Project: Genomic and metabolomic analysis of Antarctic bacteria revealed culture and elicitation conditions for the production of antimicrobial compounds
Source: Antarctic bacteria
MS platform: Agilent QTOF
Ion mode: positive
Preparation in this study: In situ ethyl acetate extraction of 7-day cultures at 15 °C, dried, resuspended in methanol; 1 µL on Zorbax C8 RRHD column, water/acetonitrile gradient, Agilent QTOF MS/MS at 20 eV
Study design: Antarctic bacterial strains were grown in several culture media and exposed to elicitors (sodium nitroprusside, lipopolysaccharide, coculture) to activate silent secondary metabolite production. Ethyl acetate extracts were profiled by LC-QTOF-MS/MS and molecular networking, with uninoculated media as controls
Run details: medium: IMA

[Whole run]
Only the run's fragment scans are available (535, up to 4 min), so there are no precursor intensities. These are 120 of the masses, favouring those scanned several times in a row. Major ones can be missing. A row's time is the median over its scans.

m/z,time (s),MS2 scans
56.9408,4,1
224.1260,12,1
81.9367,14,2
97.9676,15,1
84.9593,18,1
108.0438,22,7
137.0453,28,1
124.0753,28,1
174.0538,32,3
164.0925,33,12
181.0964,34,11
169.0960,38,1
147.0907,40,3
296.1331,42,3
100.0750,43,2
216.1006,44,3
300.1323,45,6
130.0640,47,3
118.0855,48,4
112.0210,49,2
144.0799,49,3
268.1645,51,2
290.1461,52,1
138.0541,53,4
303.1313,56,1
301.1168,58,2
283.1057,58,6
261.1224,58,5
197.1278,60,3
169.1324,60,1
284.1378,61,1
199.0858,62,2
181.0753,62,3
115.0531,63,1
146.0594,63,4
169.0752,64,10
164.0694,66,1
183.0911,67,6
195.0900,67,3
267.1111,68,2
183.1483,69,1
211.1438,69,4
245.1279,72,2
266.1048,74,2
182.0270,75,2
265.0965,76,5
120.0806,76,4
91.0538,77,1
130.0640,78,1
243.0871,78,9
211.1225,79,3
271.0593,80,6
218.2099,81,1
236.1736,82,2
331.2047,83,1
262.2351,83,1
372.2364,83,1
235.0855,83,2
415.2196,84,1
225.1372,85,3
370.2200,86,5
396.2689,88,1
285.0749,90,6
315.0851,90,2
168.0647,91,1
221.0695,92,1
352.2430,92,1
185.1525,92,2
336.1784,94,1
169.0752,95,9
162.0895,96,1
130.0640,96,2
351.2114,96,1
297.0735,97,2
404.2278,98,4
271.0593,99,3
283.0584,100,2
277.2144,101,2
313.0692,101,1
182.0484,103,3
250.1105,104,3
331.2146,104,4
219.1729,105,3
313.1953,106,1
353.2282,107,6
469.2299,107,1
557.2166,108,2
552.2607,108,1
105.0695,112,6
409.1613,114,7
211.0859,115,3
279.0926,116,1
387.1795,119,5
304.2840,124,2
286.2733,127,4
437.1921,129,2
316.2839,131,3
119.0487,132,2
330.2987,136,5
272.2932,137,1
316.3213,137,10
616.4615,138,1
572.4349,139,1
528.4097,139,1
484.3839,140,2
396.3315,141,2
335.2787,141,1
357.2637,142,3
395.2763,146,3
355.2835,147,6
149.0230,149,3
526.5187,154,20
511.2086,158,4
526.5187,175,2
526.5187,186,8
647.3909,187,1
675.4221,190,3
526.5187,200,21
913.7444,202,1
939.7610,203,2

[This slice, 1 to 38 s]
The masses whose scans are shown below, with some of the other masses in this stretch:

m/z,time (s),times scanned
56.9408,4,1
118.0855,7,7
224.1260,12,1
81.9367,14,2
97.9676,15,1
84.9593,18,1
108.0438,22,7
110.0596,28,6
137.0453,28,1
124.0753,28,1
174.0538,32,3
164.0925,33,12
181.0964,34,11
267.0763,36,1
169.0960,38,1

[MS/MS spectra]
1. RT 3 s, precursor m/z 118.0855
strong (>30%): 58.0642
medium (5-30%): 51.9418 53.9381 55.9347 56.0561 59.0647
Composition C5H12NO2+; not identified further. (p = 0.97).
Annotated peaks:
- 58.0642 C3H8N+ (C2H4O2 lost)

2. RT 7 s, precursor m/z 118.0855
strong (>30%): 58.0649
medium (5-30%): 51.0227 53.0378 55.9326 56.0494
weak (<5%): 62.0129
Composition C5H12NO2+; not identified further. (p = 0.91).
Annotated peaks:
- 58.0649 C3H8N+ (C2H4O2 lost)
- 56.0494 C3H6N+ (C2H6O2 lost)
- 53.0378 C4H5+
- 51.0227 C4H3+

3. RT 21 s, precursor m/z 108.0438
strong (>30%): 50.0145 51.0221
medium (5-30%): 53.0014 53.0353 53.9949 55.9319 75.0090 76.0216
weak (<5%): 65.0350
C6H6NO+; most likely C6H5NO as [M+H]+. No structure assigned. (p = 0.95).
Annotated peaks:
- 53.0014 C3HO+ (C3H5N lost)
- 51.0221 C4H3+ (C2H3NO lost)

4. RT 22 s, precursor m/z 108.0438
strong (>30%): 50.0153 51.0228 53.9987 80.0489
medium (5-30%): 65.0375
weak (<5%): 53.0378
Composition C6H6NO+; not identified further. (p = 0.99).
Annotated peaks:
- 80.0489 C5H6N+ (CO lost)
- 65.0375 C5H5+ (HNCO lost)
- 53.9987 C2NO+ (C4H6 lost)
- 51.0228 C4H3+ (C2H3NO lost)

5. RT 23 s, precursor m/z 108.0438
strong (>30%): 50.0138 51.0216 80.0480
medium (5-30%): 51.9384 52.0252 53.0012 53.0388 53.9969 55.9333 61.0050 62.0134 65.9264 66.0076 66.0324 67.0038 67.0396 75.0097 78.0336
Composition C6H6NO+; not identified further. (p = 0.94).
Annotated peaks:
- 80.0480 C5H6N+ (CO lost)
- 78.0336 C5H4N+ (CH2O lost)
- 66.0324 C4H4N+ (C2H2O lost)
- 53.9969 C2NO+ (C4H6 lost)
- 53.0388 C4H5+ (C2HNO lost)
- 53.0012 C3HO+ (C3H5N lost)
- 51.0216 C4H3+ (C2H3NO lost)

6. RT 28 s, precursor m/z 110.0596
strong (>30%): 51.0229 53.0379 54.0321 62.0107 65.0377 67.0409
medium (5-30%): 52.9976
C6H8NO+; most likely C6H7NO as [M+H]+. No structure assigned. (p = 0.91).
Annotated peaks:
- 65.0377 C5H5+ (CH3NO lost)
- 54.0321 C3H4N+ (C3H4O lost)
- 53.0379 C4H5+ (C2H3NO lost)
- 51.0229 C4H3+ (C2H5NO lost)
Possible structures for C6H7NO [M+H]+ (probability):
- Vince lactam, O=C1NC2C=CC1C2: 14%
- 3-Aminophenol, Nc1cccc(O)c1: 7%
- 6-Methyl-3-hydroxypyridine, Cc1ccc(O)cn1: 4%
- not listed: 75%

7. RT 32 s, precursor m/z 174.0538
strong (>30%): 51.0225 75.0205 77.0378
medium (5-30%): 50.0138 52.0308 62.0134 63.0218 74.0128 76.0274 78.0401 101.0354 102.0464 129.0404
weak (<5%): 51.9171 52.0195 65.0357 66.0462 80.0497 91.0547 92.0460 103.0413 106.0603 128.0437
Composition C10H8NO2+; not identified further. (p = 0.98).
Annotated peaks:
- 91.0547 C7H7+ (C3HNO2 lost)
- 77.0378 C6H5+ (C4H3NO2 lost)
- 63.0218 C5H3+
- 51.0225 C4H3+

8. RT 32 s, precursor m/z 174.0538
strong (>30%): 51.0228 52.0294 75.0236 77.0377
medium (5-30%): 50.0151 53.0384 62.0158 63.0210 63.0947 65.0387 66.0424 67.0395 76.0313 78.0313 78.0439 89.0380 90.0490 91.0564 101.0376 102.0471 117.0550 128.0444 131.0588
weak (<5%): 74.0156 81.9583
Composition C10H8NO2+; not identified further. (p = 0.98).
Annotated peaks:
- 101.0376 C8H5+ (C2H3NO2 lost)
- 89.0380 C7H5+ (C3H3NO2 lost)
- 77.0377 C6H5+ (C4H3NO2 lost)
- 65.0387 C5H5+
- 53.0384 C4H5+
- 51.0228 C4H3+

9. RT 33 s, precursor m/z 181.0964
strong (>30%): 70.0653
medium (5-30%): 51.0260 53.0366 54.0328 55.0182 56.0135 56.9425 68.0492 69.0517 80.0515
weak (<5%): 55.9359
Composition C9H13N2O2+; not identified further. (p = 1.00).
Annotated peaks:
- 70.0653 C4H8N+
- 68.0492 C4H6N+
- 56.0135 C2H2NO+
- 55.0182 C3H3O+
- 54.0328 C3H4N+

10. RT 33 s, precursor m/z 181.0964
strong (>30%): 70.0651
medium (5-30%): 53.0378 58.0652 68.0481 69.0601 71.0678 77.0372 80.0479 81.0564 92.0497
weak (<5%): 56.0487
Composition C9H13N2O2+; not identified further. (p = 0.99).
Annotated peaks:
- 92.0497 C6H6N+ (C3H7NO2 lost)
- 80.0479 C5H6N+
- 77.0372 C6H5+
- 70.0651 C4H8N+
- 68.0481 C4H6N+
- 58.0652 C3H8N+
- 53.0378 C4H5+

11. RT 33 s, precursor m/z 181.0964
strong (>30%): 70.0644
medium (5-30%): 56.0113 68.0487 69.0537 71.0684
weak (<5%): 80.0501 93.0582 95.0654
Composition C9H13N2O2+; not identified further. (p = 0.99).
Annotated peaks:
- 70.0644 C4H8N+
- 68.0487 C4H6N+
- 56.0113 C2H2NO+

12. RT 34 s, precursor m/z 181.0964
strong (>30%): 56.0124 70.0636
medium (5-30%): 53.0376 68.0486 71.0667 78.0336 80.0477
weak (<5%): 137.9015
Composition C9H13N2O2+; not identified further. (p = 1.00).
Annotated peaks:
- 80.0477 C5H6N+
- 78.0336 C5H4N+
- 70.0636 C4H8N+
- 68.0486 C4H6N+
- 56.0124 C2H2NO+
- 53.0376 C4H5+

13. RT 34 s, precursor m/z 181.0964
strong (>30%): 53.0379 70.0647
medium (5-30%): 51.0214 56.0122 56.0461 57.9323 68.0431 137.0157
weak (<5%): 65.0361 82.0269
Composition C9H13N2O2+; not identified further. (p = 1.00).
Annotated peaks:
- 70.0647 C4H8N+
- 56.0122 C2H2NO+
- 53.0379 C4H5+
- 51.0214 C4H3+

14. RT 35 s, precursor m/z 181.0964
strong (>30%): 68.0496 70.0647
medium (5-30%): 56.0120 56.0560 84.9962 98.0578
Composition C9H13N2O2+; not identified further. (p = 0.99).
Annotated peaks:
- 70.0647 C4H8N+
- 68.0496 C4H6N+
- 56.0120 C2H2NO+

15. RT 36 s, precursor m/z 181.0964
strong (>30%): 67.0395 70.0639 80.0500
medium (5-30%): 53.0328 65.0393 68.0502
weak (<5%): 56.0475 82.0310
Composition C9H13N2O2+; not identified further. (p = 0.99).
Annotated peaks:
- 80.0500 C5H6N+
- 70.0639 C4H8N+
- 68.0502 C4H6N+
- 65.0393 C5H5+

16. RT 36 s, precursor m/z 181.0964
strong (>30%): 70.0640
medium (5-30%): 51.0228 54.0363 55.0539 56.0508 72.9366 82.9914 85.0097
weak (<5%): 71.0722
Composition C9H13N2O2+; not identified further. (p = 0.99).
Annotated peaks:
- 70.0640 C4H8N+
- 56.0508 C3H6N+
- 55.0539 C4H7+
- 51.0228 C4H3+

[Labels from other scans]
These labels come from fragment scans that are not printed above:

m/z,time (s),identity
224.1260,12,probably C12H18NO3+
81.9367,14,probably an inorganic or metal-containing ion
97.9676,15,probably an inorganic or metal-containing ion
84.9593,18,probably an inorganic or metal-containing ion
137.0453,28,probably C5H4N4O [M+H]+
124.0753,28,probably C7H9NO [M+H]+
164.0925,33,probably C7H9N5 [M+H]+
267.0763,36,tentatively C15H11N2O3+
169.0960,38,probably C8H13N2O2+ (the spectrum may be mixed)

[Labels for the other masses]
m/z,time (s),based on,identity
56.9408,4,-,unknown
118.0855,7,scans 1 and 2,C5H12NO2+
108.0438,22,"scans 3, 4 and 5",probably C6H5NO [M+H]+
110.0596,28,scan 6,probably C6H7NO [M+H]+
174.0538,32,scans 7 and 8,C10H8NO2+
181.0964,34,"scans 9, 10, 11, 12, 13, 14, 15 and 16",C9H13N2O2+